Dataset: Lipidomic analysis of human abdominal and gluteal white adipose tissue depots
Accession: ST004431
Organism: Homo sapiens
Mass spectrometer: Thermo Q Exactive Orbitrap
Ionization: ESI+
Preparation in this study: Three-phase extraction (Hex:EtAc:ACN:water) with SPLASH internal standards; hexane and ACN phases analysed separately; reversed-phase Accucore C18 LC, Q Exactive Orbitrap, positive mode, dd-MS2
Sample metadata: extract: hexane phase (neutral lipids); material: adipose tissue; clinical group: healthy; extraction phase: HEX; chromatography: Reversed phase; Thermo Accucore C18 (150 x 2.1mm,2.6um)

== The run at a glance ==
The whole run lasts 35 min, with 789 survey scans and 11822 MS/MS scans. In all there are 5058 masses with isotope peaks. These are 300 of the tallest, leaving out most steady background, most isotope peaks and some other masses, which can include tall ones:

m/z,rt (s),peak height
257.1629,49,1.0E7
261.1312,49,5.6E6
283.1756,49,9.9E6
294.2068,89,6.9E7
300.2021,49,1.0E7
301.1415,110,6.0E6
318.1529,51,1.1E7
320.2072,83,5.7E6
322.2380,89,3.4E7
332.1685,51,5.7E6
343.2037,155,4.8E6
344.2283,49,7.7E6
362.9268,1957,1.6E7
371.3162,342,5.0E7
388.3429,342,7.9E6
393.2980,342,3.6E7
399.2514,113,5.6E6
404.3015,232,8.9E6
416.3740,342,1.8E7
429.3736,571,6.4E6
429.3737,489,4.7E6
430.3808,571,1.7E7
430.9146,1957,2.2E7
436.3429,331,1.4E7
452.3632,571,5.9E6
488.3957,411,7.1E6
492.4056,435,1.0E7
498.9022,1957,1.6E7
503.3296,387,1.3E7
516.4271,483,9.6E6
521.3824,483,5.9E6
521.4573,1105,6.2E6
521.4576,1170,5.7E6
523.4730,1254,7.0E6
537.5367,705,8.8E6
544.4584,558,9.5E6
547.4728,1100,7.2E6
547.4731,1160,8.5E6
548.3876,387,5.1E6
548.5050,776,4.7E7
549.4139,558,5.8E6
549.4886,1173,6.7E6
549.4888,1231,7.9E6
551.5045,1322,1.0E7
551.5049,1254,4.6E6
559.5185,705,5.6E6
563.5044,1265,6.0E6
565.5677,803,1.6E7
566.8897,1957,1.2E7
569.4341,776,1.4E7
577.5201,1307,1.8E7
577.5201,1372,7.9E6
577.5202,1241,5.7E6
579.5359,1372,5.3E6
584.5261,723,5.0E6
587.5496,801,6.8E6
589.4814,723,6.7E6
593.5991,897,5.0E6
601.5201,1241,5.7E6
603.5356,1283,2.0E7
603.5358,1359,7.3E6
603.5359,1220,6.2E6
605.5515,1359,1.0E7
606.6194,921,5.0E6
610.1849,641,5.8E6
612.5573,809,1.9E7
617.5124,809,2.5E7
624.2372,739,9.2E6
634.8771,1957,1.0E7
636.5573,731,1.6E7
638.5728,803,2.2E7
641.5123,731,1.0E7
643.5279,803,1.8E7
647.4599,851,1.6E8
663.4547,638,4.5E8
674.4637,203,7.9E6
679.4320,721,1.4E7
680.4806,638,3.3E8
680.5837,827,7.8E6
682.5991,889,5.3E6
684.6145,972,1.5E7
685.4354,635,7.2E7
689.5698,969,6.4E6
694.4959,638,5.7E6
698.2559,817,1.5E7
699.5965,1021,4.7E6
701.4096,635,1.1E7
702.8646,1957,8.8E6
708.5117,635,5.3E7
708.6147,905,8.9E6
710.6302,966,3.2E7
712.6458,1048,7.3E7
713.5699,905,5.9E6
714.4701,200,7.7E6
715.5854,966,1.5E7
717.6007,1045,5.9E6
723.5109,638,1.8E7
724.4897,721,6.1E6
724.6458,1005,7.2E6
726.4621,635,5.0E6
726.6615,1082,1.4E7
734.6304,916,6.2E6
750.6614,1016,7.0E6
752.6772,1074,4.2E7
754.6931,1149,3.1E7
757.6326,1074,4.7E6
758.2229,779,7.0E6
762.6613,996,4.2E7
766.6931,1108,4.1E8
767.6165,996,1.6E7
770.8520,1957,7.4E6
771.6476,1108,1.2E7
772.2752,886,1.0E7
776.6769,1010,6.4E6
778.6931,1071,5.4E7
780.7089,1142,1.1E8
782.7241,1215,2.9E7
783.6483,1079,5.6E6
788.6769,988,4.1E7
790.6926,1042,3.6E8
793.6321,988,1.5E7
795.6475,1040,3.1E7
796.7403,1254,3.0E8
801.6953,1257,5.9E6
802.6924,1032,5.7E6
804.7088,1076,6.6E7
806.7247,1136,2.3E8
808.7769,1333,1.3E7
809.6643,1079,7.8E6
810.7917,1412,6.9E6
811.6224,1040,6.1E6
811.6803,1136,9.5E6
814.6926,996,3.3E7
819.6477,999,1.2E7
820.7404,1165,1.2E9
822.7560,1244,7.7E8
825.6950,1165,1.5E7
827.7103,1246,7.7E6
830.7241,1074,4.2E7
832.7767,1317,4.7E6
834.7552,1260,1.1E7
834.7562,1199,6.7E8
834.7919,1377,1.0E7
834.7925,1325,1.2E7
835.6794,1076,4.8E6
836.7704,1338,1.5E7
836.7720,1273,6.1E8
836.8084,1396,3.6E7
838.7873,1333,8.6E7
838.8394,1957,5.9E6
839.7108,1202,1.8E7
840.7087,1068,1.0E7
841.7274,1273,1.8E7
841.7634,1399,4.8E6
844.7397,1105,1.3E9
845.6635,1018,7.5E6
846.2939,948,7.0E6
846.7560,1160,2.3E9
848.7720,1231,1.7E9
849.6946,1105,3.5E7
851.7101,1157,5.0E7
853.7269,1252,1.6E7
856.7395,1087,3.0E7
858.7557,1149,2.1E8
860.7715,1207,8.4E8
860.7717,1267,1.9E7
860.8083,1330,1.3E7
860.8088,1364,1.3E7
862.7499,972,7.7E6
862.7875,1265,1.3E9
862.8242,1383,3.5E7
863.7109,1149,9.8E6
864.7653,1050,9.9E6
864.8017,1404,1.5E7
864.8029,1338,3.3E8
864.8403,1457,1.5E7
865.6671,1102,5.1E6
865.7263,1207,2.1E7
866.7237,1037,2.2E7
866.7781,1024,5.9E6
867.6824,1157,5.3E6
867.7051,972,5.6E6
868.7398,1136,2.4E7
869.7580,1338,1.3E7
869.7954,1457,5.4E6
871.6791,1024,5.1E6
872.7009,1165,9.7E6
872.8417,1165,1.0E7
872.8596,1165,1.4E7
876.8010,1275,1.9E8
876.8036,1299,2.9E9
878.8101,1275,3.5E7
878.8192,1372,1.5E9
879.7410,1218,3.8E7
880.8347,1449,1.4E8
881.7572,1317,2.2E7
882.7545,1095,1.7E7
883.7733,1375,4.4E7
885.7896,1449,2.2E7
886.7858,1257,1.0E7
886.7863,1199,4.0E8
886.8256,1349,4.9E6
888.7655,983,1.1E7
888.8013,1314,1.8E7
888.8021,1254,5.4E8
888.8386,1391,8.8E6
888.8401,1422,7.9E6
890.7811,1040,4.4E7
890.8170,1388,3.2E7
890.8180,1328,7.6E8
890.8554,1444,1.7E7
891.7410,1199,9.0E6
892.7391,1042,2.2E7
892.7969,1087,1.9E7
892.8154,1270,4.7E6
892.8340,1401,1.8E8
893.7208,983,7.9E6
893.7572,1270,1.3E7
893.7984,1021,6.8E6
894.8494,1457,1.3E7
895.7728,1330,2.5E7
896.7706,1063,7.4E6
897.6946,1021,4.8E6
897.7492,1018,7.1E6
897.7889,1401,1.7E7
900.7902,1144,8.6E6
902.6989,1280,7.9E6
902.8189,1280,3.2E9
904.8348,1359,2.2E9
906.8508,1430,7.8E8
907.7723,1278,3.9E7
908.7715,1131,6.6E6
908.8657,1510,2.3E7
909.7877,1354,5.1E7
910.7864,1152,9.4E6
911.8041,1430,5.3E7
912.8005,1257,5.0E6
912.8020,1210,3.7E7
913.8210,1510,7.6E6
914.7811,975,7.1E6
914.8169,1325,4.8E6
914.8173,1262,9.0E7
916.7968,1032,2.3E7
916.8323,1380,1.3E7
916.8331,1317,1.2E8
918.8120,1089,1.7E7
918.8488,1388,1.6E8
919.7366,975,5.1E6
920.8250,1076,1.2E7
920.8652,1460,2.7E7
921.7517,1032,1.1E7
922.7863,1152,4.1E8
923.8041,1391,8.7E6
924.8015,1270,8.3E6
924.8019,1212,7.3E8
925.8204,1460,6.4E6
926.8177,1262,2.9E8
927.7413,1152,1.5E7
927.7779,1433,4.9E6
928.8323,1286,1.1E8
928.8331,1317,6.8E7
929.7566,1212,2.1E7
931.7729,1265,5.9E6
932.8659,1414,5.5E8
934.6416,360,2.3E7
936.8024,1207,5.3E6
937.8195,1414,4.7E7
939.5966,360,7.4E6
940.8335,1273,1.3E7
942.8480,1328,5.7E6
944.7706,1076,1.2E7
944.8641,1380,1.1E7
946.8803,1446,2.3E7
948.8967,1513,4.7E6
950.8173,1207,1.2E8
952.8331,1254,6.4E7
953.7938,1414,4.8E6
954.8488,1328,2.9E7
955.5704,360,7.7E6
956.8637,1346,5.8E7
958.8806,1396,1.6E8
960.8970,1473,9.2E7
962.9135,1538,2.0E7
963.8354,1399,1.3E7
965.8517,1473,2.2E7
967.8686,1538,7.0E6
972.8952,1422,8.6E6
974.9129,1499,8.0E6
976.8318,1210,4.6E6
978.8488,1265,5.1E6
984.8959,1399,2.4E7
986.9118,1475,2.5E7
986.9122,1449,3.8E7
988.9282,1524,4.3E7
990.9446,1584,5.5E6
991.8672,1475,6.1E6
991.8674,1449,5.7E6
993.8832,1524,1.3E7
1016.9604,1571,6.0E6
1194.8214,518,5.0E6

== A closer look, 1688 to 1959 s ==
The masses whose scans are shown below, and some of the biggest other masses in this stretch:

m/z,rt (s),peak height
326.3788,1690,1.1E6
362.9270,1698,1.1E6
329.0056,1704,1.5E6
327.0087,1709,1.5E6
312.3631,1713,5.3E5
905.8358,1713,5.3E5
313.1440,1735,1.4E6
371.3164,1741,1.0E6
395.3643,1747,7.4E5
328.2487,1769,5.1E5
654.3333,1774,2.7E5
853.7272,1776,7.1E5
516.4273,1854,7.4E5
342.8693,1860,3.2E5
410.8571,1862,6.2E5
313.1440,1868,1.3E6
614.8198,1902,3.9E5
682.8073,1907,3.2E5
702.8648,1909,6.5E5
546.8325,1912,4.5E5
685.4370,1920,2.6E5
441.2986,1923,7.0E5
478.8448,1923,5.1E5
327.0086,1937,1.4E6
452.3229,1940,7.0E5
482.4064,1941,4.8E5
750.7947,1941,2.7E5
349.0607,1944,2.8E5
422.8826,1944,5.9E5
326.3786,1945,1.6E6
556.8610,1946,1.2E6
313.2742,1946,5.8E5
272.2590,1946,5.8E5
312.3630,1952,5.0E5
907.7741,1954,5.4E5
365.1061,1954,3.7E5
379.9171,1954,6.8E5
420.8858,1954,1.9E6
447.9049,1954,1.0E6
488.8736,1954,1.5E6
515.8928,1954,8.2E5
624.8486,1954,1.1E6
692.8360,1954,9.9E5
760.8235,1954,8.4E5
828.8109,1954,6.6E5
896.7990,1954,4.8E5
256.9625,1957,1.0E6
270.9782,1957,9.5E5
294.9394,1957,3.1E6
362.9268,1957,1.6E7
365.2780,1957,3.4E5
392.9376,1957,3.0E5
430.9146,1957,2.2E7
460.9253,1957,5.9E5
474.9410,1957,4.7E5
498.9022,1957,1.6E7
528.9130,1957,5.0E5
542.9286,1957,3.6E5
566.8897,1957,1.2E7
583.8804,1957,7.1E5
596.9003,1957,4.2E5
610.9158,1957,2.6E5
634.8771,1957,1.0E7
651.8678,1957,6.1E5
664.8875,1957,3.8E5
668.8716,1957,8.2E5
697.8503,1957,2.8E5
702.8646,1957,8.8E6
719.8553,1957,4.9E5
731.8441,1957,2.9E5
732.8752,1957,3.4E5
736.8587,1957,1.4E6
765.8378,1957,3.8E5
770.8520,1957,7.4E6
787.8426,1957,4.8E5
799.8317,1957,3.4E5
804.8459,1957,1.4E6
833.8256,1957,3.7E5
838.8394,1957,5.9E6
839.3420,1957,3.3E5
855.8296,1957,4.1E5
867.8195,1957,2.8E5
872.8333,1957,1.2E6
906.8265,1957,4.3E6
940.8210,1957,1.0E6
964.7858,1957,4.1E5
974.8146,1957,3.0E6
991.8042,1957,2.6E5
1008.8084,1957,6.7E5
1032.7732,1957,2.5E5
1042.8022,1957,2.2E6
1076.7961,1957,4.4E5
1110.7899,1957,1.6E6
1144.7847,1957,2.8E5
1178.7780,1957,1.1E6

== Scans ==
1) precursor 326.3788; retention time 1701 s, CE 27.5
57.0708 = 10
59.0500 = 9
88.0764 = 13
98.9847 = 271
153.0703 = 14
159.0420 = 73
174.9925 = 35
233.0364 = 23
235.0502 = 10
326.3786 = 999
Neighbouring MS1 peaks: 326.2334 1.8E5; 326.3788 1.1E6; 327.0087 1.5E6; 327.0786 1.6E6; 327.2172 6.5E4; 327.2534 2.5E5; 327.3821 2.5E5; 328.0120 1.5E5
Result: Tentative composition C22H48N+.

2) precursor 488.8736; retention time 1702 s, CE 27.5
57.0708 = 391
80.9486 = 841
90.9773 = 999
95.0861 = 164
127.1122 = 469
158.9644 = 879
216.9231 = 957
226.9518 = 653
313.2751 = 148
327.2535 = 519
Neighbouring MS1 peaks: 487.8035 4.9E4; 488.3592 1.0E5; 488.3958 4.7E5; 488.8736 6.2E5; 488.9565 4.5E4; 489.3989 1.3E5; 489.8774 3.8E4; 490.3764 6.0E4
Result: Likely inorganic or metal-containing ion. Estimated probability 0.80.

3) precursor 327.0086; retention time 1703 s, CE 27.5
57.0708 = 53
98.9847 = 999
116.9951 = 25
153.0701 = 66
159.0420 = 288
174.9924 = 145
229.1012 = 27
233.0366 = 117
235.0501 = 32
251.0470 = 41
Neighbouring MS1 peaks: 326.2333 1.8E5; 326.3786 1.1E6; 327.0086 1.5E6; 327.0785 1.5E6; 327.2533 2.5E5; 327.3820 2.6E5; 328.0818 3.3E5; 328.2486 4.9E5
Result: Tentative composition C9H19Cl3O4P+. The spectrum may be mixed.

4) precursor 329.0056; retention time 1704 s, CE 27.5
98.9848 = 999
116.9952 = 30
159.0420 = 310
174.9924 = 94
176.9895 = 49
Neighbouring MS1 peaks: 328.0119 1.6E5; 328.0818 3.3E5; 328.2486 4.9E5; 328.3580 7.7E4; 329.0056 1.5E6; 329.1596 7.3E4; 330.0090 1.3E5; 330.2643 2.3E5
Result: Tentative composition C9H19Cl3O4P+. The selected precursor is its M+2 isotope peak.

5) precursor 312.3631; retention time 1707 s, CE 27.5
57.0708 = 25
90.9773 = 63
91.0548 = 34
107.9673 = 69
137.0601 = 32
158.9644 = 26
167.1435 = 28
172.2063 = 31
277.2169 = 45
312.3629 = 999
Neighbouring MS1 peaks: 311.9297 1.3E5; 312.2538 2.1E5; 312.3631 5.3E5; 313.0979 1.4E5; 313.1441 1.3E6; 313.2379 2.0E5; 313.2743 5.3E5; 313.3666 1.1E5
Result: Tentative composition C21H46N+. This spectrum alone may not be enough to confirm it. The spectrum may be mixed.

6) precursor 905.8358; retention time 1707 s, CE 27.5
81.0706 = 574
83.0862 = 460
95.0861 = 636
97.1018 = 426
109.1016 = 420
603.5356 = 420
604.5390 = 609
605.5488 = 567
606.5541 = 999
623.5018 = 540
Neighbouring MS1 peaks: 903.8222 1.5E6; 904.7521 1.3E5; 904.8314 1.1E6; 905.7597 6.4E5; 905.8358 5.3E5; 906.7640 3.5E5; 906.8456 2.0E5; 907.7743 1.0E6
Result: Fragments with one fitting formula: 109.1016 C8H13+, 97.1018 C7H13+, 95.0861 C7H11+, 83.0862 C6H11+, 81.0706 C6H9+. No formula scored well. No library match. The spectrum may be mixed.

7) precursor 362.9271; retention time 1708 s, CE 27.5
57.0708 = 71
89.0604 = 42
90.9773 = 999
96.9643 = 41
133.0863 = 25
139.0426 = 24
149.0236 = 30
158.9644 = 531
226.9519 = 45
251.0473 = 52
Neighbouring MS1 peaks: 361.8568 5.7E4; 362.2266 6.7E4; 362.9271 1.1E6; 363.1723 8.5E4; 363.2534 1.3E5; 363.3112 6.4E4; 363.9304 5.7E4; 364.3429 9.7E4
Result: Likely salt cluster ion. Estimated probability 0.94.

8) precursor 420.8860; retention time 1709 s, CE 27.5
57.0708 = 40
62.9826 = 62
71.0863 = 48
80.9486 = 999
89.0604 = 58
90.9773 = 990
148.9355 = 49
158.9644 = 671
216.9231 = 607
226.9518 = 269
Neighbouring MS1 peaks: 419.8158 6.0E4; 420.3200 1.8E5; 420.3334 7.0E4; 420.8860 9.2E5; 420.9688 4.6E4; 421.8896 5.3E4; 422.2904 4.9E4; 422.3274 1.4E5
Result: Likely inorganic or metal-containing ion. Estimated probability 0.80.

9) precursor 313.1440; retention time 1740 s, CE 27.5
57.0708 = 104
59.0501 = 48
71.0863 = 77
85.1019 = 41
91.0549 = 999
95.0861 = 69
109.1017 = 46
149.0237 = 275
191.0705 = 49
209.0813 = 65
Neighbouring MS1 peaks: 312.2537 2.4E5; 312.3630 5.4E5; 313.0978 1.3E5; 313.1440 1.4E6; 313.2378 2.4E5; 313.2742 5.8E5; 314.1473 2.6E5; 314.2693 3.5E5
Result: [M+H]+ of C19H20O4; probably Benzyl butyl phthalate, CCCCOC(=O)c1ccccc1C(=O)OCc1ccccc1 or a near isomer. Estimated probability 0.90. Class: Benzene and substituted derivatives.
Assigned peaks:
  209.0813 C11H13O4+ loss of C8H8
  191.0705 C11H11O3+ loss of C8H10O
  149.0237 C8H5O3+ loss of C11H16O
  109.1017 C8H13+
  95.0861 C7H11+
  91.0549 C7H7+
  85.1019 C6H13+
  71.0863 C5H11+
  59.0501 C3H7O+
  57.0708 C4H9+

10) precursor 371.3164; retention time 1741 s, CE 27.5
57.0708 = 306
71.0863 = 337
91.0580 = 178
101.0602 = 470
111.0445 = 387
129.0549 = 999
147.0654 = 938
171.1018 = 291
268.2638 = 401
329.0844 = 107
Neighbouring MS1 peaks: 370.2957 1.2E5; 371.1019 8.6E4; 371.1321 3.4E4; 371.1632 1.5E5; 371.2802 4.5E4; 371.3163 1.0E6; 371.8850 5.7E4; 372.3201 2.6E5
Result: Tentatively Di(2-ethylhexyl) adipate, CCCCC(CC)COC(=O)CCCCC(=O)OCC(CC)CCCC (C22H42O4, [M+H]+). Estimated probability 0.68. Class: Fatty Acyls.
Assigned peaks:
  171.1018 C9H15O3+
  147.0654 C6H11O4+
  129.0549 C6H9O3+
  111.0445 C6H7O2+
  101.0602 C5H9O2+
  71.0863 C5H11+
  57.0708 C4H9+
Structure candidates for C22H42O4 [M+H]+, most likely first:
  Di(2-ethylhexyl) adipate, CCCCC(CC)COC(=O)CCCCC(=O)OCC(CC)CCCC (0.68)
  Dioctyl adipate, CCCCCCCCOC(=O)CCCCC(=O)OCCCCCCCC (0.08)
  not listed (0.24)

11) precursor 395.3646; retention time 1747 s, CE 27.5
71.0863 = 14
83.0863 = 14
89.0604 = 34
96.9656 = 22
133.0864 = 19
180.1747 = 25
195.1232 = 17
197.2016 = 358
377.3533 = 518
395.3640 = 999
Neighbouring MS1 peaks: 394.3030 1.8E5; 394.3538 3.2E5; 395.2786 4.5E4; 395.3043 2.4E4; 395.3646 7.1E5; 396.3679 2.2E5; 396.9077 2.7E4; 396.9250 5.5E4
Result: Tentative composition C24H47N2O2+. Estimated probability 0.78.
Assigned peaks:
  395.3640 precursor
  377.3533 C24H45N2O+ loss of H2O
  197.2016 C12H25N2+ loss of C12H22O2
  180.1747 C12H22N+
Structure candidates for C24H46N2O2 [M+H]+, most likely first:
  1,14-diazacyclohexacosane-2,15-dione, O=C1CCCCCCCCCCCNC(=O)CCCCCCCCCCCN1 (0.35)
  not listed (0.65)

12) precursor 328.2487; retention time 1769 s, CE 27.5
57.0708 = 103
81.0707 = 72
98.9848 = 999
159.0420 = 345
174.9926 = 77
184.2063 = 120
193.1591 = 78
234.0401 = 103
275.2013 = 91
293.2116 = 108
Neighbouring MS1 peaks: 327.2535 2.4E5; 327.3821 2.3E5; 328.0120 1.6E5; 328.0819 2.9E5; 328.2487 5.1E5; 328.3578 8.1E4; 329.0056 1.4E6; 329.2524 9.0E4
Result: Tentative composition C18H34NO4+. The spectrum may be mixed.

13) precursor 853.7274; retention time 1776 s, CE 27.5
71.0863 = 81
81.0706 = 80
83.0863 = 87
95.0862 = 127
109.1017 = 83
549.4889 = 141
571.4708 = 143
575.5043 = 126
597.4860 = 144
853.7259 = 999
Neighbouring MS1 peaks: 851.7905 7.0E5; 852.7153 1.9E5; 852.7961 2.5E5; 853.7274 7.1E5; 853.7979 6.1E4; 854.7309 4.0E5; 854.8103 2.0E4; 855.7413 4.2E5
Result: Composition C53H98NaO6+; not identified further. Estimated probability 0.96. Class: Glycerolipids.
Assigned peaks:
  853.7259 precursor
  571.4708 C35H64NaO4+
  109.1017 C8H13+
  95.0862 C7H11+
  83.0863 C6H11+
  81.0706 C6H9+
  71.0863 C5H11+

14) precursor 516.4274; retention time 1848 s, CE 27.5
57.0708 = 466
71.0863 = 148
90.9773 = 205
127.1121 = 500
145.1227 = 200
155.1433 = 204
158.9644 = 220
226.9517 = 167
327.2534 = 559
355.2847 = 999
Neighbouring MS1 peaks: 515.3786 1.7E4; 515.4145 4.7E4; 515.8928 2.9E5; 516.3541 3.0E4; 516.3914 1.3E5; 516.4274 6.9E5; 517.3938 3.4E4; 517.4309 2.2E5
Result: Composition C29H58NO6+; not identified further.

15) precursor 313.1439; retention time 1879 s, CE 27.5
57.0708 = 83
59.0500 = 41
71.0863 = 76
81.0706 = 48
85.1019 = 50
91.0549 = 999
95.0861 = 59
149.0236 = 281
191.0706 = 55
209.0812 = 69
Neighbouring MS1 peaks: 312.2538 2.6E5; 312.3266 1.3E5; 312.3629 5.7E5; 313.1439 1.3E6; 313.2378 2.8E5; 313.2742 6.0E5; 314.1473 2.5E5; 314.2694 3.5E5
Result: [M+H]+ of C19H20O4; probably Benzyl butyl phthalate, CCCCOC(=O)c1ccccc1C(=O)OCc1ccccc1 or a near isomer. Estimated probability 0.90. Class: Benzene and substituted derivatives.
Assigned peaks:
  209.0812 C11H13O4+ loss of C8H8
  191.0706 C11H11O3+ loss of C8H10O
  149.0236 C8H5O3+ loss of C11H16O
  95.0861 C7H11+
  91.0549 C7H7+
  85.1019 C6H13+
  81.0706 C6H9+
  71.0863 C5H11+
  59.0500 C3H7O+
  57.0708 C4H9+

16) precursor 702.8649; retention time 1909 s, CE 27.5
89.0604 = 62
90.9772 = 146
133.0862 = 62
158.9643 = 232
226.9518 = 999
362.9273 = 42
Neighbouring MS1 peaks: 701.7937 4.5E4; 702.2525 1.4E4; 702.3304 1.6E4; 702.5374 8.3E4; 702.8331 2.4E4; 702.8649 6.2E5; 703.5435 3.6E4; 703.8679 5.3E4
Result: Fragments with one fitting formula: 133.0862 C6H13O3+, 89.0604 C4H9O2+. No formula scored well. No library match.

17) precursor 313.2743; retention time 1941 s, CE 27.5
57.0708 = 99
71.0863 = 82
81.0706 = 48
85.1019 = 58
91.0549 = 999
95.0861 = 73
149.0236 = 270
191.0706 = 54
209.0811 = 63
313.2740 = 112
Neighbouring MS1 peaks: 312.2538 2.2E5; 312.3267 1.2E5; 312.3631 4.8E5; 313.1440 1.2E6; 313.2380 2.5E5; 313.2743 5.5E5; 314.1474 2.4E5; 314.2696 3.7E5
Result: A weak lead: MG 16:0, C19H38O4, [M+H-H2O]+. Estimated probability 0.56. The spectrum may be mixed.
Assigned peaks:
  313.2740 precursor
  95.0861 C7H11+
  91.0549 C7H7+
  85.1019 C6H13+
  81.0706 C6H9+
  71.0863 C5H11+
  57.0708 C4H9+

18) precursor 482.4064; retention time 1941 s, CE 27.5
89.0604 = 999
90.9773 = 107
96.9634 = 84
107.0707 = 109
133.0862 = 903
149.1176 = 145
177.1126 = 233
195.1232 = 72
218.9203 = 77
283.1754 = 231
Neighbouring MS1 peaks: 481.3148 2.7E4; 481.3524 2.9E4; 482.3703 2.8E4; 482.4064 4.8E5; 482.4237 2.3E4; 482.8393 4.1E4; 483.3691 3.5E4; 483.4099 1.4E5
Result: Ion C25H56NO7+, likely [M+NH4]+ of C25H52O7; structure open. Estimated probability 0.88. Class: Organooxygen compounds.
Assigned peaks:
  195.1232 C8H19O5+
  107.0707 C4H11O3+
Structure candidates for C25H52O7 [M+NH4]+, most likely first:
  CCCCCCCCCCCCCOCCOCCOCCOCCOCCOCCO (0.24)
  CCCCCCCCCCCC(C)OCCOCCOCCOCCOCCOCCO (in silico) (0.08)
  not listed (0.68)

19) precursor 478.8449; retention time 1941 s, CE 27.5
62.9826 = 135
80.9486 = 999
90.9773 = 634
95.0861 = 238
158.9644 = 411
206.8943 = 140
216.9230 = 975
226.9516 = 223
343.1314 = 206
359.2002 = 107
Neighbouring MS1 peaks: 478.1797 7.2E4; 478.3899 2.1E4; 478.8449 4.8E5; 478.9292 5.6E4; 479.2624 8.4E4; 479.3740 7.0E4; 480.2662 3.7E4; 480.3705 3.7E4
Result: Likely inorganic or metal-containing ion. Estimated probability 0.80.

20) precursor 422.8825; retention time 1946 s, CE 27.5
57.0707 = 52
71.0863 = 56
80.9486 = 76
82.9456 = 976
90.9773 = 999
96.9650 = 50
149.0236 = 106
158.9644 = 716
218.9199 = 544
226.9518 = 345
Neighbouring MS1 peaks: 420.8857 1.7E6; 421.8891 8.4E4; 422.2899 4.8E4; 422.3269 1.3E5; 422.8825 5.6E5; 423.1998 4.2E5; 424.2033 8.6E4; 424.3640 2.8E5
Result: Likely inorganic or metal-containing ion. Estimated probability 0.80.

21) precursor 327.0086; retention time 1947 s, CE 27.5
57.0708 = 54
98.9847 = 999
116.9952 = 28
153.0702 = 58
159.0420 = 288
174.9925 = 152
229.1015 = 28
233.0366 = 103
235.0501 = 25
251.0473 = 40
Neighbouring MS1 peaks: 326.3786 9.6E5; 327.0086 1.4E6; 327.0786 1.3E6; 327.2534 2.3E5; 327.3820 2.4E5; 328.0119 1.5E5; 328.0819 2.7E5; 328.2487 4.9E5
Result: Tentative composition C9H19Cl3O4P+. The spectrum may be mixed.

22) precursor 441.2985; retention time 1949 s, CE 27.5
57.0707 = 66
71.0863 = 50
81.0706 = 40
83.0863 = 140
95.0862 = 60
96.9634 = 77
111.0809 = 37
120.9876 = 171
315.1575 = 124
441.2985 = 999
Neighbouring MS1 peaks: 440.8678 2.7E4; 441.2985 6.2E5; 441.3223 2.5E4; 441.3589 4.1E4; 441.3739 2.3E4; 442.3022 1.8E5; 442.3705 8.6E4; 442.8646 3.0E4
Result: Tentative composition C26H42NaO4+. Estimated probability 0.65.
Assigned peaks:
  441.2985 precursor
  315.1575 C17H24NaO4+ loss of C9H18
  111.0809 C7H11O+
  95.0862 C7H11+
  83.0863 C6H11+
  81.0706 C6H9+
  71.0863 C5H11+
  57.0707 C4H9+

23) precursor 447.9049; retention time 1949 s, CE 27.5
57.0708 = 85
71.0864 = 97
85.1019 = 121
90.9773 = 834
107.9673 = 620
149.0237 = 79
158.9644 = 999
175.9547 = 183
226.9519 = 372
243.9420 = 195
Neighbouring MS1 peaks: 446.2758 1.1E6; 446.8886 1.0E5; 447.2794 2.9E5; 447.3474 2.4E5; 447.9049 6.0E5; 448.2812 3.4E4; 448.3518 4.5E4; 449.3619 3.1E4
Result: Likely inorganic or metal-containing ion. Estimated probability 0.80.

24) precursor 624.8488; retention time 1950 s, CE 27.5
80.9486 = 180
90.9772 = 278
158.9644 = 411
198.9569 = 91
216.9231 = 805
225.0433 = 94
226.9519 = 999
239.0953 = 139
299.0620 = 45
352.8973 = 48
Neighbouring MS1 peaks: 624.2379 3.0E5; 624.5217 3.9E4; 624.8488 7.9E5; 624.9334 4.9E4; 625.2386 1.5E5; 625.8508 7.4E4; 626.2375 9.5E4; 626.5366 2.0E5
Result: Likely inorganic or metal-containing ion. Estimated probability 0.80.

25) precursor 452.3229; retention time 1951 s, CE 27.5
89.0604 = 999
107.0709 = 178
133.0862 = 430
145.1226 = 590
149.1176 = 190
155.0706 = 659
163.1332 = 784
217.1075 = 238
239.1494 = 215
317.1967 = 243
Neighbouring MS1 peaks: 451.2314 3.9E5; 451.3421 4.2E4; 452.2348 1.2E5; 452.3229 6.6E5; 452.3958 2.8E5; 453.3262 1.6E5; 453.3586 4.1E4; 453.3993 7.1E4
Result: Likely Bis[2-(2-butoxyethoxy)ethyl] hexandioate, CCCCOCCOCCOC(=O)CCCCC(=O)OCCOCCOCCCC (C22H42O8, [M+NH4]+). Estimated probability 0.72.
Assigned peaks:
  239.1494 C10H23O6+
  217.1075 C10H17O5+
  163.1332 C8H19O3+ (*OCCOCCOCCCC)
  155.0706 C8H11O3+
  145.1226 C8H17O2+ (*CCOCCOCCCC)
  133.0862 C6H13O3+
  107.0709 C4H11O3+
  89.0604 C4H9O2+
Structure candidates for C22H42O8 [M+NH4]+, most likely first:
  Bis[2-(2-butoxyethoxy)ethyl] hexandioate, CCCCOCCOCCOC(=O)CCCCC(=O)OCCOCCOCCCC (0.72)
  not listed (0.28)

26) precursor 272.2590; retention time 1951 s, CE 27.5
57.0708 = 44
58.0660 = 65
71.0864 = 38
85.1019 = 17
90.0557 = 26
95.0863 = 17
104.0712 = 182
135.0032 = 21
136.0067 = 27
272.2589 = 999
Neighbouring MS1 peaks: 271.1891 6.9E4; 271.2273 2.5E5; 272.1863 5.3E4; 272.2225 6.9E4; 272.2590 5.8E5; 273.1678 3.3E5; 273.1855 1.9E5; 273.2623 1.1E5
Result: [M+H]+ of C16H33NO2; a weak lead is 2-(Dodecyldimethylammonio)acetate, CCCCCCCCCCCC[N+](C)(C)CC(=O)[O-] or something close to it. Estimated probability 0.70. Class: Carboxylic acids and derivatives.
Assigned peaks:
  272.2589 precursor
  104.0712 C4H10NO2+ loss of C12H24
  95.0863 C7H11+
  90.0557 C3H8NO2+ loss of C13H26
  85.1019 C6H13+ loss of C10H21NO2
  71.0864 C5H11+
  58.0660 C3H8N+
  57.0708 C4H9+

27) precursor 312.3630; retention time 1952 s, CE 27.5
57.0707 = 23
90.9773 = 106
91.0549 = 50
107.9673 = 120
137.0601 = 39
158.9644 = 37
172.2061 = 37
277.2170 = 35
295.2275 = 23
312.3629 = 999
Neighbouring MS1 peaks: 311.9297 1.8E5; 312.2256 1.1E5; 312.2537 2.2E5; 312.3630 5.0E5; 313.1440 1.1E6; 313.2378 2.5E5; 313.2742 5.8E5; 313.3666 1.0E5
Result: Tentative composition C21H46N+. This spectrum alone may not be enough to confirm it. The spectrum may be mixed.

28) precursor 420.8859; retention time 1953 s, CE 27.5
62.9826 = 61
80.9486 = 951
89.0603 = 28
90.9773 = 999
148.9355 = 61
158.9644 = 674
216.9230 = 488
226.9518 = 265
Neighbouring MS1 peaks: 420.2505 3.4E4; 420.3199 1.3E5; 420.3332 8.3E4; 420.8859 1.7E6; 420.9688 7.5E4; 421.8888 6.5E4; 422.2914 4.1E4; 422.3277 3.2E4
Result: Likely inorganic or metal-containing ion. Estimated probability 0.80.

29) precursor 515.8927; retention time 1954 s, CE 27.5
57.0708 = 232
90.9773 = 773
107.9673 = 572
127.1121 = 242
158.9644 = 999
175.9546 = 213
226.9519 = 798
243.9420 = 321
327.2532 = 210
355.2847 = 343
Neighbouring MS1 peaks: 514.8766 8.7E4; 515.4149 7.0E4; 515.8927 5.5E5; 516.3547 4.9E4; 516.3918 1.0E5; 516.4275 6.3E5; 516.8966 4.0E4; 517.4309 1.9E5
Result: Likely salt cluster ion: C6H6NO15Na8+. Estimated probability 0.73.

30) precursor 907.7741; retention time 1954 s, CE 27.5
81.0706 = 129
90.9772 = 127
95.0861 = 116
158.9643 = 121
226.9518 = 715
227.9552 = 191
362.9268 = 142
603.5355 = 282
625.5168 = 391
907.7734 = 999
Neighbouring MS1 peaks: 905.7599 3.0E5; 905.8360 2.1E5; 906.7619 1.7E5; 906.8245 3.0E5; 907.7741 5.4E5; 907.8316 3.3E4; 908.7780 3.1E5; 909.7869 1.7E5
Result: Composition C57H104NaO6+; not identified further.

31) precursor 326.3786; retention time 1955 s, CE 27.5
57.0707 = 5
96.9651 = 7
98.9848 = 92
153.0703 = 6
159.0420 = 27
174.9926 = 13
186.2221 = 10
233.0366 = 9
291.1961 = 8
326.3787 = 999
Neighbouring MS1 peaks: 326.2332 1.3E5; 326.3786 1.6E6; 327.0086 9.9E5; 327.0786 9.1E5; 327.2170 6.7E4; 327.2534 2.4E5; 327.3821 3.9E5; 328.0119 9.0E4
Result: Tentative composition C22H48N+.

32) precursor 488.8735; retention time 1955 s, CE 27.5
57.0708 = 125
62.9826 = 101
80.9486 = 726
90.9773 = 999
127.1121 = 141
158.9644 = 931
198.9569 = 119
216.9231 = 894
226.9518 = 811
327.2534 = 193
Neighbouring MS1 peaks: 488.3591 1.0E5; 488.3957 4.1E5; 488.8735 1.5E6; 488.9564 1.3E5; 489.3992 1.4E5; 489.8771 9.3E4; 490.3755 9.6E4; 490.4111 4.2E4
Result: Likely inorganic or metal-containing ion. Estimated probability 0.80.

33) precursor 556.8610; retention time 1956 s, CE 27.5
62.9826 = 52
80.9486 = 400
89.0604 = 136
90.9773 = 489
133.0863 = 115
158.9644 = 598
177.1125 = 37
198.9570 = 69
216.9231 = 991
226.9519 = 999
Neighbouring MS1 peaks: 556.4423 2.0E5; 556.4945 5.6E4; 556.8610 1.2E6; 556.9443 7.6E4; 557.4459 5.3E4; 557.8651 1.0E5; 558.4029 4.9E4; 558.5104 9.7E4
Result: Likely inorganic or metal-containing ion. Estimated probability 0.80.

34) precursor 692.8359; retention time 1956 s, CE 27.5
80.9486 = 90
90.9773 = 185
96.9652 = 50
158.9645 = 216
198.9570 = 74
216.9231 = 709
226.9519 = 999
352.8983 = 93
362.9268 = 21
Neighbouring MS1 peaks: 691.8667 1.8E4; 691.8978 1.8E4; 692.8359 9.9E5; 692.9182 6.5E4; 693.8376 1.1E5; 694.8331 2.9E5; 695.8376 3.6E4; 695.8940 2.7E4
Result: Likely inorganic or metal-containing ion. Estimated probability 0.80.

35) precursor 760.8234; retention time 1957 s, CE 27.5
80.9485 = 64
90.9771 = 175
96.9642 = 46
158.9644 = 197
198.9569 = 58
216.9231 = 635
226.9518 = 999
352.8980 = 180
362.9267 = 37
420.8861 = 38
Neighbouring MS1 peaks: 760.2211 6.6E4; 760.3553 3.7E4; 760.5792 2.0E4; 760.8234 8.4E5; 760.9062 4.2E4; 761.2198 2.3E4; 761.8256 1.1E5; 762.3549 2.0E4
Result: Likely salt cluster ion: C10H10O20ClNa12+. Estimated probability 0.74.

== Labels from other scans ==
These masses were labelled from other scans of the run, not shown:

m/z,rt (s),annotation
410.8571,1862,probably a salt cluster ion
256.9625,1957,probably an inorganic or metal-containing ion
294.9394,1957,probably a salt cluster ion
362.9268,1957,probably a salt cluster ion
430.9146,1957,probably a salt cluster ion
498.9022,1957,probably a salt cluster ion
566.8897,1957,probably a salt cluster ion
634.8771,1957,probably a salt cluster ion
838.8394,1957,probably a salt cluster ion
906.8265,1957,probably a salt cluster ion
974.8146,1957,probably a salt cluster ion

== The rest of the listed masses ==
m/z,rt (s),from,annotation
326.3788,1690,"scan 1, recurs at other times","tentatively C22H48N+ (perhaps background, or a peak's tail)"
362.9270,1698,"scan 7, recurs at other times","probably a salt cluster ion (perhaps background, or a peak's tail)"
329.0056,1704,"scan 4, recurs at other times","perhaps an isotope peak of C9H19Cl3O4P+ (perhaps background, or a peak's tail)"
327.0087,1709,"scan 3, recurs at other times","tentatively C9H19Cl3O4P+ (the spectrum may be mixed) (perhaps background, or a peak's tail)"
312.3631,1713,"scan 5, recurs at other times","tentatively C21H46N+ (the spectrum may be mixed) (perhaps background, or a peak's tail)"
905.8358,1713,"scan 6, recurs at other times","no label (perhaps background, or a peak's tail)"
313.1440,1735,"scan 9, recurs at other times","likely Benzyl butyl phthalate or an isomer, C19H20O4 [M+H]+, usually a lab contaminant (perhaps background, or a peak's tail)"
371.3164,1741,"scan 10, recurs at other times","tentatively Di(2-ethylhexyl) adipate, C22H42O4 [M+H]+, usually a lab contaminant (perhaps background, or a peak's tail)"
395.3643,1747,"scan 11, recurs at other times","tentatively C24H47N2O2+ (perhaps background, or a peak's tail)"
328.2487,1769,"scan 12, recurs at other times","tentatively C18H34NO4+ (the spectrum may be mixed) (perhaps background, or a peak's tail)"
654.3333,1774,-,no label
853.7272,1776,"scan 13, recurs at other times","C53H98NaO6+ (perhaps background, or a peak's tail)"
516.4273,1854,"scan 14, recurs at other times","probably C29H58NO6+ (perhaps background, or a peak's tail)"
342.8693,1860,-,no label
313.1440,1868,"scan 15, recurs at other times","likely Benzyl butyl phthalate or an isomer, C19H20O4 [M+H]+, usually a lab contaminant (perhaps background, or a peak's tail)"
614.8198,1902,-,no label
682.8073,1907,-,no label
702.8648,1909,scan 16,no label
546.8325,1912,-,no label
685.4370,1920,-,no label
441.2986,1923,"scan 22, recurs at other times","tentatively C26H42NaO4+ (perhaps background, or a peak's tail)"
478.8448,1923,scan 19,probably an inorganic or metal-containing ion
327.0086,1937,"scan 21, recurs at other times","tentatively C9H19Cl3O4P+ (the spectrum may be mixed) (perhaps background, or a peak's tail)"
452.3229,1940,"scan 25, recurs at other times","likely Bis[2-(2-butoxyethoxy)ethyl] hexandioate, C22H42O8 [M+NH4]+, usually a lab contaminant (perhaps background, or a peak's tail)"
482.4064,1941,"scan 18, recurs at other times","probably C25H52O7 [M+NH4]+ (perhaps background, or a peak's tail)"
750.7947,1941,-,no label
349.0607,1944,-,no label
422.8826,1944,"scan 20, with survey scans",probably an isotope peak of 420.8858
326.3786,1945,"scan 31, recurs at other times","tentatively C22H48N+ (perhaps background, or a peak's tail)"
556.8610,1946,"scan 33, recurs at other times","probably an inorganic or metal-containing ion (perhaps background, or a peak's tail)"
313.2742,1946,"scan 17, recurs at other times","tentatively MG 16:0, C19H38O4 [M+H-H2O]+ (the spectrum may be mixed) (perhaps background, or a peak's tail)"
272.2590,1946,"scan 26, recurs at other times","tentatively 2-(Dodecyldimethylammonio)acetate or an isomer, C16H33NO2 [M+H]+, usually a lab contaminant (perhaps background, or a peak's tail)"
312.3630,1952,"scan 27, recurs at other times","tentatively C21H46N+ (the spectrum may be mixed) (perhaps background, or a peak's tail)"
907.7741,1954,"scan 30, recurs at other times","probably C57H104NaO6+ (perhaps background, or a peak's tail)"
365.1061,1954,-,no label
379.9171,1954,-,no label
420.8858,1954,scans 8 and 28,probably an inorganic or metal-containing ion
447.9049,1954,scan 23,probably an inorganic or metal-containing ion
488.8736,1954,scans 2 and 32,probably an inorganic or metal-containing ion
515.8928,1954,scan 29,probably a salt cluster ion
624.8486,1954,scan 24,probably an inorganic or metal-containing ion
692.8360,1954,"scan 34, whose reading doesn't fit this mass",no label
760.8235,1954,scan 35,probably a salt cluster ion
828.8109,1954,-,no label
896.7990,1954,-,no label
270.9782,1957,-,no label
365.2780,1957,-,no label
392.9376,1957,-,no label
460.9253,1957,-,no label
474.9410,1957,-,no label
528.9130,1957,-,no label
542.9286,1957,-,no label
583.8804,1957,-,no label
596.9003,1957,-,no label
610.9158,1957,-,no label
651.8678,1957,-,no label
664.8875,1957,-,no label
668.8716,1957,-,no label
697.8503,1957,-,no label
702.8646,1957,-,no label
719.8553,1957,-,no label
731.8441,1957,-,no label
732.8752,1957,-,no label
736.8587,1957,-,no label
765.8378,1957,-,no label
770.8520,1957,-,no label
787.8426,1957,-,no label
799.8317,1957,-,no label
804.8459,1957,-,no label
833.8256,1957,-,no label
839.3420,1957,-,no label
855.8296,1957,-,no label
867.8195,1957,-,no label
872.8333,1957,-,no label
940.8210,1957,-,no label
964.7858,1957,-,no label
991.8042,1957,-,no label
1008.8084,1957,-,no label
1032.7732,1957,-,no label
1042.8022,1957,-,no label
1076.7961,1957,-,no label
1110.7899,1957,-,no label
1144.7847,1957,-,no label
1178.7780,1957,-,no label